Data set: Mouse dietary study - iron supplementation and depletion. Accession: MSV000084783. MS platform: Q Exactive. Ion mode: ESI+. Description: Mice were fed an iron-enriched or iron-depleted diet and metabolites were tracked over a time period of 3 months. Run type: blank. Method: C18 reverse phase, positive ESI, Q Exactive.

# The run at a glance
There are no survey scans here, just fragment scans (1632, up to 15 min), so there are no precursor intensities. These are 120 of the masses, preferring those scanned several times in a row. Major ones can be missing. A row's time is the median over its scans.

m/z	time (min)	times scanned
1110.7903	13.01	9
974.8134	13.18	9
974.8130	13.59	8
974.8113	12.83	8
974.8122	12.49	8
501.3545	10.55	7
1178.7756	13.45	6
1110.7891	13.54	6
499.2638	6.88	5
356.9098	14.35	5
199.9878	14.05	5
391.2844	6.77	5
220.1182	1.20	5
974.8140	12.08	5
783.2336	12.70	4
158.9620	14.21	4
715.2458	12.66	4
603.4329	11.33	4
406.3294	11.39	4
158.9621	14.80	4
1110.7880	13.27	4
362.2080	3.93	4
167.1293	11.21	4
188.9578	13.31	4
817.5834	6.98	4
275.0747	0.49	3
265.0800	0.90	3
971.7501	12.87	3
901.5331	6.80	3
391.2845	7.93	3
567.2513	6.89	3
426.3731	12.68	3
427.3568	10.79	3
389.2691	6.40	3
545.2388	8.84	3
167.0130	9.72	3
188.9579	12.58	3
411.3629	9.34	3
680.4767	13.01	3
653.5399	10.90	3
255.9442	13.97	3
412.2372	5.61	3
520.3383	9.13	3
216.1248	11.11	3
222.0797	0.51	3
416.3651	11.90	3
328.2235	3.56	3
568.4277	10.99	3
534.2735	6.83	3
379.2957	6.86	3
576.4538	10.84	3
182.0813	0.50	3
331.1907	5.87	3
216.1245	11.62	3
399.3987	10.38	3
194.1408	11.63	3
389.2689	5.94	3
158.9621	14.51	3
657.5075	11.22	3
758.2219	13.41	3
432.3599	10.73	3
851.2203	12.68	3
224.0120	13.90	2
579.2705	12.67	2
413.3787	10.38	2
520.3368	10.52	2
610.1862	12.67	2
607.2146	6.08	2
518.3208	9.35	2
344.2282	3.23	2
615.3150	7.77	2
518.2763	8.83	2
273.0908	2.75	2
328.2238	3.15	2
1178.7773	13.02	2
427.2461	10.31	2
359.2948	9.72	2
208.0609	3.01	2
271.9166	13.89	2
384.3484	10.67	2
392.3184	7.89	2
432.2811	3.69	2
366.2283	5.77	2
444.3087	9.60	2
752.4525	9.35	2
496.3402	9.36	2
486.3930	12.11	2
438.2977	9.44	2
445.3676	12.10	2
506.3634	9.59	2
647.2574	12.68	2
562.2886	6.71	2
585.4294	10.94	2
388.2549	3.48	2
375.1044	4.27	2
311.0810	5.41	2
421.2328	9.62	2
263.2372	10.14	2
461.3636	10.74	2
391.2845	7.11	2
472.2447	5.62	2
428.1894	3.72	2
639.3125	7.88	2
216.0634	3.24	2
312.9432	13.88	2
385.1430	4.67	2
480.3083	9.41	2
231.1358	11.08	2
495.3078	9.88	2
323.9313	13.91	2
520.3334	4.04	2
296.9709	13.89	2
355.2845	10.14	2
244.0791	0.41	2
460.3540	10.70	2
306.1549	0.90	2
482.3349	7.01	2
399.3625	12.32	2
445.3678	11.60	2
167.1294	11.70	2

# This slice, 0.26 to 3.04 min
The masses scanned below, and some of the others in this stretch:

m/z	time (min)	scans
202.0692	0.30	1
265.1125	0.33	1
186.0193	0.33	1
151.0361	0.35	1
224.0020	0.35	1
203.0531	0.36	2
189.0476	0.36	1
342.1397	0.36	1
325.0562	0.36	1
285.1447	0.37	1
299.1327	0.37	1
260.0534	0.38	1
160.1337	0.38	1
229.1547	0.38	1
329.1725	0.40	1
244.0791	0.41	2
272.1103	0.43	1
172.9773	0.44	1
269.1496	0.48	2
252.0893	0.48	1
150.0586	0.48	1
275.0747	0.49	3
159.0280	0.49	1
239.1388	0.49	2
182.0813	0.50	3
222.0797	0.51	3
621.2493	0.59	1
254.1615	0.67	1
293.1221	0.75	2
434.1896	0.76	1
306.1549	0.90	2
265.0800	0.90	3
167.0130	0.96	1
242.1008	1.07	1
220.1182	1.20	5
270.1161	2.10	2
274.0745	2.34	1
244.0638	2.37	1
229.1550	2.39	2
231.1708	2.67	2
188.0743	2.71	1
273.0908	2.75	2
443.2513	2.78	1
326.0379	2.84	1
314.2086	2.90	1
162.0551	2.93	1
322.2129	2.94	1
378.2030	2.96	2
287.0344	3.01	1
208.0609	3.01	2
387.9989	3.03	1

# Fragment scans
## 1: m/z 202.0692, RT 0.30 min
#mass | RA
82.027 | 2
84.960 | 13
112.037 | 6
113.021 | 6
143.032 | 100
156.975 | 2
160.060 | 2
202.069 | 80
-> Ion C6H13NNaO5+, likely [M+Na]+ of C6H13NO5; structure open.
Peak formulas, by exact mass: m/z 112.037 C3H7NNaO2+; m/z 113.021 C3H6NaO3+; m/z 143.032 C4H8NaO4+; m/z 202.069 precursor

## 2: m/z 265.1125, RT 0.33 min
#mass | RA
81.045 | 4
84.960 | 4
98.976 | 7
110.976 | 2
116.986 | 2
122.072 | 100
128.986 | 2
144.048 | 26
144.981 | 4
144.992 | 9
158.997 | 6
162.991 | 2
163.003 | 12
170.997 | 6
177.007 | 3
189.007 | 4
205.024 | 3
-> The ion is C12H17N4OS+. Class: Diazines. This scan alone may not settle the call.
Peak formulas, by exact mass: m/z 81.045 C4H5N2+; m/z 122.072 C6H8N3+; m/z 144.048 C6H10NOS+

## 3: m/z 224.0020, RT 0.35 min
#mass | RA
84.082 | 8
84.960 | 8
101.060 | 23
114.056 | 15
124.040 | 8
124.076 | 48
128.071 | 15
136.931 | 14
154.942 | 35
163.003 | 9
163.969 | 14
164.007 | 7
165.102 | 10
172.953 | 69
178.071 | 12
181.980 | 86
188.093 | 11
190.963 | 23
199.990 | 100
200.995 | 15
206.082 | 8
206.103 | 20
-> Not annotated.

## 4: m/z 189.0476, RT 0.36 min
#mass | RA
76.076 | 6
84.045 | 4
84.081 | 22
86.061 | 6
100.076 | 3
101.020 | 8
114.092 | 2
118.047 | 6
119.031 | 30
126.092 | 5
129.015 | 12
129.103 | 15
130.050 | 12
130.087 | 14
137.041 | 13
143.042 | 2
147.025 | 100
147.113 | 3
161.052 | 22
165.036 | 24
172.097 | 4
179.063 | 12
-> Neutral losses: CO to 161.052. Low-mass fragments fit 130.050 C5H8NO3+.

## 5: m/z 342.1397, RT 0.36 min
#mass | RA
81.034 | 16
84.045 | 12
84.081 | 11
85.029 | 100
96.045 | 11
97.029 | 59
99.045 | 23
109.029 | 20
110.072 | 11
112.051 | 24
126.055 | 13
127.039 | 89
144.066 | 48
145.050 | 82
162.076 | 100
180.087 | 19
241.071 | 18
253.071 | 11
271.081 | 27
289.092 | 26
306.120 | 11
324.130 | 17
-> The ion is C12H24NO10+.
Peak formulas, by exact mass: m/z 81.034 C5H5O+; m/z 85.029 C4H5O2+; m/z 97.029 C5H5O2+; m/z 99.045 C5H7O2+; m/z 109.029 C6H5O2+; m/z 127.039 C6H7O3+; m/z 145.050 C6H9O4+; m/z 162.076 C6H12NO4+; m/z 180.087 C6H14NO5+; m/z 241.071 C11H13O6+; m/z 253.071 C12H13O6+; m/z 271.081 C12H15O7+; m/z 289.092 C12H17O8+; m/z 306.120 C12H20NO8+; m/z 324.130 C12H22NO9+

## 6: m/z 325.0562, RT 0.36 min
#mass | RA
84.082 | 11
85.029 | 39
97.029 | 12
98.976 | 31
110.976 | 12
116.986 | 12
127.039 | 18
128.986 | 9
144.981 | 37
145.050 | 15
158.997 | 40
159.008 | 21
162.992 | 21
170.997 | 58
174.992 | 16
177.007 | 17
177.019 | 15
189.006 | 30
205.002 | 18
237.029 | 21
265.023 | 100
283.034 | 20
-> Low-mass fragments fit 127.039 C6H7O3+, 97.029 C5H5O2+, 85.029 C4H5O2+, 84.082 C5H10N+.

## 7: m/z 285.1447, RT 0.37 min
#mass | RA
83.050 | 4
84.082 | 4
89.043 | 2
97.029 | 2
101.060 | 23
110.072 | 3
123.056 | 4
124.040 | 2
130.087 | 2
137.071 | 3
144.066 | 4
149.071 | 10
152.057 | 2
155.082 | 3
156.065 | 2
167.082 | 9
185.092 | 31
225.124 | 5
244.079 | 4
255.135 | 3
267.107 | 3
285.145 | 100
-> Best formula C13H20N2O5 as [M+H]+; not identified further.
Peak formulas, by exact mass: m/z 83.050 C5H7O+; m/z 84.082 C5H10N+; m/z 97.029 C5H5O2+; m/z 101.060 C5H9O2+; m/z 123.056 C6H7N2O+; m/z 124.040 C6H6NO2+; m/z 130.087 C6H12NO2+; m/z 137.071 C7H9N2O+; m/z 144.066 C6H10NO3+; m/z 149.071 C8H9N2O+; m/z 152.057 C4H10NO5+; m/z 155.082 C7H11N2O2+; m/z 156.065 C7H10NO3+; m/z 167.082 C8H11N2O2+; m/z 185.092 C8H13N2O3+; m/z 225.124 C11H17N2O3+; m/z 255.135 C12H19N2O4+; m/z 285.145 precursor

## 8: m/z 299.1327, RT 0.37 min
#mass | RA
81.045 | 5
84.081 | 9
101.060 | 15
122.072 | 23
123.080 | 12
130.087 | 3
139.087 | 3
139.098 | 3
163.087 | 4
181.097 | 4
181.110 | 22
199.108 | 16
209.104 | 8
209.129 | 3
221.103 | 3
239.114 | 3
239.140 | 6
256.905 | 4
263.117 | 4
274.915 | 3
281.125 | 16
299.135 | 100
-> Low-mass fragments fit 139.098 C6H11N4+, 139.087 C7H11N2O+, 130.087 C6H12NO2+, 122.072 C6H8N3+, 101.060 C5H9O2+, 84.081 C5H10N+, 81.045 C4H5N2+.

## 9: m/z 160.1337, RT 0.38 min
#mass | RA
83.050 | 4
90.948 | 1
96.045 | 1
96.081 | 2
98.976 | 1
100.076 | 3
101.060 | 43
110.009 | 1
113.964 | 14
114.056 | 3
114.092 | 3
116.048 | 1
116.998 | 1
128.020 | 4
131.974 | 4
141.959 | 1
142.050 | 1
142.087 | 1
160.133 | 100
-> The ion is C8H18NO2+.
Peak formulas, by exact mass: m/z 83.050 C5H7O+; m/z 96.081 C6H10N+; m/z 100.076 C5H10NO+; m/z 101.060 C5H9O2+; m/z 114.092 C6H12NO+; m/z 160.133 precursor

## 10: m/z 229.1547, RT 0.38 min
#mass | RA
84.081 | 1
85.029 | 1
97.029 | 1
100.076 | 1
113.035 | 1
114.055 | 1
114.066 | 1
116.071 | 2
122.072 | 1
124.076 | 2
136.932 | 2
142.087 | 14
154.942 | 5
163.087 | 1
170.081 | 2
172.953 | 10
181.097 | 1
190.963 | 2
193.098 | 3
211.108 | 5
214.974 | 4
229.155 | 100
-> Best ion formula, uncertain: C11H21N2O3+.

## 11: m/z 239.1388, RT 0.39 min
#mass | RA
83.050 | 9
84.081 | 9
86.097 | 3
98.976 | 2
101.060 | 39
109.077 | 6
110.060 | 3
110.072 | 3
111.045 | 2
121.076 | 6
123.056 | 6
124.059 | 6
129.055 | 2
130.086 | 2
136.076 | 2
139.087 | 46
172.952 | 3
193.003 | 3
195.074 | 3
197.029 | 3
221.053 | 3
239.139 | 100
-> The ion is C12H19N2O3+.
Peak formulas, by exact mass: m/z 83.050 C5H7O+; m/z 84.081 C5H10N+; m/z 86.097 C5H12N+; m/z 101.060 C5H9O2+; m/z 109.077 C6H9N2+; m/z 110.060 C6H8NO+; m/z 111.045 C6H7O2+; m/z 121.076 C7H9N2+; m/z 123.056 C6H7N2O+; m/z 129.055 C6H9O3+; m/z 130.086 C6H12NO2+; m/z 136.076 C8H10NO+; m/z 139.087 C7H11N2O+; m/z 239.139 precursor

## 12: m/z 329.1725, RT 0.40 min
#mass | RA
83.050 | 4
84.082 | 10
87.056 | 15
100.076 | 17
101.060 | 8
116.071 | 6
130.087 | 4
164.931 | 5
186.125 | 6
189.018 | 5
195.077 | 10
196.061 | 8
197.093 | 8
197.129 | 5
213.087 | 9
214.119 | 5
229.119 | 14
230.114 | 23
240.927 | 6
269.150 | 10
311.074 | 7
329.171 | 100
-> Low-mass fragments fit 130.087 C6H12NO2+, 116.071 C5H10NO2+, 101.060 C5H9O2+, 100.076 C5H10NO+, 87.056 C3H7N2O+, 84.082 C5H10N+, 83.050 C5H7O+.

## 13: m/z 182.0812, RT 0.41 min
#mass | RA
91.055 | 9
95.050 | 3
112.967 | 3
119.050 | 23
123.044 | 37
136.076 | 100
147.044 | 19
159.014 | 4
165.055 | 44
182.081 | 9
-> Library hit: Tyrosine; C9H11NO3; [M+H]+; NC(Cc1ccc(O)cc1)C(=O)O.
Peak formulas, by exact mass: m/z 91.055 C7H7+; m/z 95.050 C6H7O+; m/z 119.050 C8H7O+; m/z 123.044 C7H7O2+; m/z 136.076 C8H10NO+; m/z 147.044 C9H7O2+; m/z 165.055 C9H9O3+; m/z 182.081 precursor

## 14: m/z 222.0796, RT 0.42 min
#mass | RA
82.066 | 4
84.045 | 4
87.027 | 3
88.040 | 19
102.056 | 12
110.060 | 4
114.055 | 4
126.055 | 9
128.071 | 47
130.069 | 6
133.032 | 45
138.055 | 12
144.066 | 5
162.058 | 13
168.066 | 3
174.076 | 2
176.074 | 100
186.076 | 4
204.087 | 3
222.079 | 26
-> Ion C8H16NO4S+, likely [M+H]+ of C8H15NO4S; structure open. Class: Carboxylic acids and derivatives.
Peak formulas, by exact mass: m/z 82.066 C5H8N+; m/z 88.040 C3H6NO2+; m/z 102.056 C4H8NO2+; m/z 110.060 C6H8NO+; m/z 126.055 C6H8NO2+; m/z 128.071 C6H10NO2+; m/z 130.069 C6H12NS+; m/z 133.032 C5H9O2S+; m/z 138.055 C7H8NO2+; m/z 144.066 C6H10NO3+; m/z 162.058 C6H12NO2S+; m/z 176.074 C7H14NO2S+; m/z 186.076 C8H12NO4+; m/z 222.079 precursor
Candidates for C8H15NO4S [M+H]+, with the chance of each: 2-(1-carboxyethylamino)-4-methylsulfanylbutanoic acid, CSCCC(NC(C)C(=O)O)C(=O)O: 0.49; other: 0.51

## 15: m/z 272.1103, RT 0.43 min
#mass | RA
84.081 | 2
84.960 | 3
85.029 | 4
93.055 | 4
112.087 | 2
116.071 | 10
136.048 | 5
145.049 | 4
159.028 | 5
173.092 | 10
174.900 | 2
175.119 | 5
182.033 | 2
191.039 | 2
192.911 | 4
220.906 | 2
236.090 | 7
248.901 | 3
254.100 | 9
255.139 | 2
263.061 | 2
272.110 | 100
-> The ion is C10H19NNaO6+. This ion alone may not settle the call.

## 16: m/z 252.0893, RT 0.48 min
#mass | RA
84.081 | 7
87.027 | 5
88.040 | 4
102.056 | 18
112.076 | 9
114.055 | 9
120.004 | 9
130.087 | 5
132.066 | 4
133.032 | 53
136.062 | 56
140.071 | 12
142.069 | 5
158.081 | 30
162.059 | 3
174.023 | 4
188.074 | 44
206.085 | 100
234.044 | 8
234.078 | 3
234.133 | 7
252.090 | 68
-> Ion C9H18NO5S+, likely [M+H]+ of C9H17NO5S; structure open.
Peak formulas, by exact mass: m/z 84.081 C5H10N+; m/z 87.027 C4H7S+; m/z 102.056 C4H8NO2+; m/z 112.076 C6H10NO+; m/z 114.055 C5H8NO2+; m/z 130.087 C6H12NO2+; m/z 133.032 C5H9O2S+; m/z 140.071 C7H10NO2+; m/z 142.069 C7H12NS+; m/z 158.081 C7H12NO3+; m/z 188.074 C8H14NO2S+; m/z 206.085 C8H16NO3S+; m/z 252.090 precursor
Candidates for C9H17NO5S [M+H]+, with the chance of each: CSCCC(NC(C(=O)O)C(C)O)C(=O)O (in silico): 0.15; CSCCC(NC(CCO)C(=O)O)C(=O)O (in silico): 0.06; other: 0.79

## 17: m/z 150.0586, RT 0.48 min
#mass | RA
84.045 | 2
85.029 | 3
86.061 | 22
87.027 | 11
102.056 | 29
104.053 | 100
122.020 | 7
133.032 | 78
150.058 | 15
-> [M+H]+ of C5H11NO2S, probably Methionine, CSCCC(N)C(=O)O. Class: Carboxylic acids and derivatives.
Peak formulas, by exact mass: m/z 86.061 C4H8NO+; m/z 87.027 C4H7S+; m/z 102.056 C4H8NO2+; m/z 104.053 C4H10NS+; m/z 133.032 C5H9O2S+; m/z 150.058 precursor
Candidates for C5H11NO2S [M+H]+, with the chance of each: Methionine, CSCCC(N)C(=O)O: 0.89; other: 0.11

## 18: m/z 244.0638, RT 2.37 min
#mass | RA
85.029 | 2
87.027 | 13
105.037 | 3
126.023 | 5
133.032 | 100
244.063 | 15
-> Best formula C10H13NO4S as [M+H]+; not identified further.
Peak formulas, by exact mass: m/z 87.027 C4H7S+; m/z 126.023 C2H8NO3S+; m/z 133.032 C5H9O2S+; m/z 244.063 precursor

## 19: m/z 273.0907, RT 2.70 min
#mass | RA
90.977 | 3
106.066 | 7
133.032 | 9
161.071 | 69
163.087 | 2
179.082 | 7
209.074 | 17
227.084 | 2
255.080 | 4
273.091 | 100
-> Ion C11H17N2O4S+, likely [M+H]+ of C11H16N2O4S; structure open.
Peak formulas, by exact mass: m/z 106.066 C7H8N+; m/z 133.032 C5H9O2S+; m/z 161.071 C9H9N2O+; m/z 179.082 C9H11N2O2+; m/z 209.074 C10H13N2OS+; m/z 255.080 C11H15N2O3S+; m/z 273.091 precursor

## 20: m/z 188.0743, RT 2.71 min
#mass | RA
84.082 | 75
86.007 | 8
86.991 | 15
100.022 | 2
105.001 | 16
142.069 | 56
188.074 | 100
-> Ion C8H14NO2S+, likely [M+H]+ of C8H13NO2S; structure open.
Peak formulas, by exact mass: m/z 84.082 C5H10N+; m/z 86.007 C3H4NS+; m/z 86.991 C3H3OS+; m/z 105.001 C3H5O2S+; m/z 142.069 C7H12NS+; m/z 188.074 precursor
Candidates for C8H13NO2S [M+H]+, with the chance of each: 2-butan-2-yl-4,5-dihydro-1,3-thiazole-4-carboxylic acid, CCC(C)C1=NC(C(=O)O)CS1: 0.34; CCCCC1=NC(C(=O)O)CS1 (in silico): 0.11; other: 0.55

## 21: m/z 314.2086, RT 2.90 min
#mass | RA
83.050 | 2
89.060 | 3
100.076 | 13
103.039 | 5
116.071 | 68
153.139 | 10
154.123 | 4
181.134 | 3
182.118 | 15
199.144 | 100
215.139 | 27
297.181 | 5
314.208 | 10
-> Ion C15H28N3O4+, likely [M+H]+ of C15H27N3O4; structure open. Class: Carboxylic acids and derivatives.
Peak formulas, by exact mass: m/z 100.076 C5H10NO+; m/z 103.039 C4H7O3+; m/z 116.071 C5H10NO2+; m/z 153.139 C9H17N2+; m/z 154.123 C9H16NO+; m/z 182.118 C10H16NO2+; m/z 199.144 C10H19N2O2+; m/z 215.139 C10H19N2O3+; m/z 297.181 C15H25N2O4+; m/z 314.208 precursor

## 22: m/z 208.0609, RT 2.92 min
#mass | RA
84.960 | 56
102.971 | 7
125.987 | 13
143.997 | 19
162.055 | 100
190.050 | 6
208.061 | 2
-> Ion C10H10NO4+, likely [M+H]+ of C10H9NO4; structure open.
Peak formulas, by exact mass: m/z 162.055 C9H8NO2+; m/z 190.050 C10H8NO3+; m/z 208.061 precursor
Candidates for C10H9NO4 [M+H]+, with the chance of each: 2-(6-hydroxy-2-oxo-1,3-dihydroindol-3-yl)acetic acid, O=C(O)CC1C(=O)Nc2cc(O)ccc21: 0.09; 2-(7-hydroxy-2-oxo-1,3-dihydroindol-3-yl)acetic acid, O=C(O)CC1C(=O)Nc2c(O)cccc21: 0.06; 2-(5-hydroxy-2-oxo-1,3-dihydroindol-3-yl)acetic acid, O=C(O)CC1C(=O)Nc2ccc(O)cc21 (in silico): 0.04; 2-(5,6-dihydroxy-1H-indol-3-yl)acetic acid, O=C(O)Cc1c[nH]c2cc(O)c(O)cc12: 0.03; other: 0.78

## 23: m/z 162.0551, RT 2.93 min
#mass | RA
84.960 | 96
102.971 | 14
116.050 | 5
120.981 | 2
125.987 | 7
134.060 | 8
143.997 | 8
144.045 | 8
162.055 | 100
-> Best ion formula, uncertain: C9H8NO2+. Some main peaks are unassigned, so the spectrum may be mixed.

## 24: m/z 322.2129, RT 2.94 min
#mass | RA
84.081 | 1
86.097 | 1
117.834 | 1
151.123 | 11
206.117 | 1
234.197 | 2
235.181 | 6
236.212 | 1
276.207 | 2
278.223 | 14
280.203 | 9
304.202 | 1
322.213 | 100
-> Best ion formula, uncertain: C17H28N3O3+.
Peak formulas, by exact mass: m/z 84.081 C5H10N+; m/z 86.097 C5H12N+; m/z 151.123 C9H15N2+; m/z 234.197 C14H24N3+; m/z 235.181 C14H23N2O+; m/z 236.212 C14H26N3+; m/z 276.207 C16H26N3O+; m/z 278.223 C16H28N3O+; m/z 280.203 C15H26N3O2+; m/z 304.202 C17H26N3O2+; m/z 322.213 precursor
Candidates for C17H27N3O3 [M+H]+, with the chance of each: CC(=O)NC(CCCCNCCCCc1cccnc1)C(=O)O (in silico): 0.16; other: 0.84

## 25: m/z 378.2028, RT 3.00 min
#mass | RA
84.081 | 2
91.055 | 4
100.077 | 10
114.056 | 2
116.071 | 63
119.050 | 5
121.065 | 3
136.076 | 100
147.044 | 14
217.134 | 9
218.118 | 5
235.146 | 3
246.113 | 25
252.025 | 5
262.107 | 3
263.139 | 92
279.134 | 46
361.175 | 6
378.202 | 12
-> [M+H]+ of C19H27N3O5; a weak lead is Val-Tyr-Pro, CC(C)C(N)C(=O)NC(Cc1ccc(O)cc1)C(=O)N1CCCC1C(=O)O or something close to it. Class: Carboxylic acids and derivatives.
Peak formulas, by exact mass: m/z 100.077 C5H10NO+; m/z 116.071 C5H10NO2+; m/z 119.050 C8H7O+; m/z 136.076 C8H10NO+; m/z 147.044 C9H7O2+; m/z 217.134 C13H17N2O+; m/z 218.118 C13H16NO2+; m/z 246.113 C14H16NO3+; m/z 263.139 C14H19N2O3+; m/z 279.134 C14H19N2O4+; m/z 378.202 precursor
Candidates for C19H27N3O5 [M+H]+, with the chance of each: Val-Tyr-Pro, CC(C)C(N)C(=O)NC(Cc1ccc(O)cc1)C(=O)N1CCCC1C(=O)O: 0.13; NCCCCC(=O)NC(Cc1ccc(O)cc1)C(=O)N1CCCC1C(=O)O (in silico): 0.11; Tyr-Val-Pro, CC(C)C(NC(=O)C(N)Cc1ccc(O)cc1)C(=O)N1CCCC1C(=O)O: 0.07; other: 0.69

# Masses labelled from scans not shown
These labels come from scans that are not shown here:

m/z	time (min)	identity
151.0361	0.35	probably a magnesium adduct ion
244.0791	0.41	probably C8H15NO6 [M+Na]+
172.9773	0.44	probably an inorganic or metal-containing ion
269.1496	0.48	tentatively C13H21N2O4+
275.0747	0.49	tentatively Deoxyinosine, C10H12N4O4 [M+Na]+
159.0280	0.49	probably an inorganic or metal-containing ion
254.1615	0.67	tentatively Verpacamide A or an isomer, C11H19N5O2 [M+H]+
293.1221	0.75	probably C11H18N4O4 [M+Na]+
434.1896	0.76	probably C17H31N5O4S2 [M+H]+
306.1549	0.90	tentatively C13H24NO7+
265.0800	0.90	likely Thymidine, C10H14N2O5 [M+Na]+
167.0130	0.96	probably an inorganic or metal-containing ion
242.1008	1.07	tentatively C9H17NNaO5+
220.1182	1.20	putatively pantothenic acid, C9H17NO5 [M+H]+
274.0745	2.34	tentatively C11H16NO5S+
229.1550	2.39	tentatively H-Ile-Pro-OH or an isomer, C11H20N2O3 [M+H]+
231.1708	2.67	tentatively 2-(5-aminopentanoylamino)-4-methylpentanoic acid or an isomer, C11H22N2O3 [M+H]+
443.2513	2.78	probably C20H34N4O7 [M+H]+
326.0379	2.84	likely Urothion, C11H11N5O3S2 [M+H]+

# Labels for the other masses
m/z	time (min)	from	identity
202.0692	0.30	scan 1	probably C6H13NO5 [M+Na]+
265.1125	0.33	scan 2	probably C12H17N4OS+
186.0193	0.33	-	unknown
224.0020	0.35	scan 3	unknown
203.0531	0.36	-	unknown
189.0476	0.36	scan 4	unknown
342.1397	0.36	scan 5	C12H24NO10+
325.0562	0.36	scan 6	unknown
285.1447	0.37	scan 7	probably C13H20N2O5 [M+H]+
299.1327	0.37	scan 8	unknown
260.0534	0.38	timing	probably [M+K]+ of the molecule that gives 244.0791 (C8H15NO6)
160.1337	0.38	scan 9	C8H18NO2+
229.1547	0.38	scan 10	tentatively C11H21N2O3+
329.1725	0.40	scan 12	unknown
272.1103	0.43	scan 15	probably C10H19NNaO6+
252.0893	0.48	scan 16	probably C9H17NO5S [M+H]+
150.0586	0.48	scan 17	likely Methionine, C5H11NO2S [M+H]+
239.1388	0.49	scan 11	C12H19N2O3+
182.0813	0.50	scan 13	putatively Tyrosine, C9H11NO3 [M+H]+
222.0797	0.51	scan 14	probably C8H15NO4S [M+H]+
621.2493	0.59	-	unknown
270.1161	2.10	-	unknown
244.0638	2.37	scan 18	probably C10H13NO4S [M+H]+
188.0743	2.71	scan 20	probably C8H13NO2S [M+H]+
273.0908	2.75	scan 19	probably C11H16N2O4S [M+H]+
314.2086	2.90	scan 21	probably C15H27N3O4 [M+H]+
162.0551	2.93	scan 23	tentatively C9H8NO2+ (the spectrum may be mixed)
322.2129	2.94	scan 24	tentatively C17H28N3O3+
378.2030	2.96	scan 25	tentatively Val-Tyr-Pro or an isomer, C19H27N3O5 [M+H]+
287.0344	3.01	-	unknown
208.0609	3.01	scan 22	probably C10H9NO4 [M+H]+
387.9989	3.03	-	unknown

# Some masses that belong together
- At 0.41 min, 2 masses probably come from one molecule, C8H15NO6: 244.0791 [M+Na]+ and 260.0534 [M+K]+.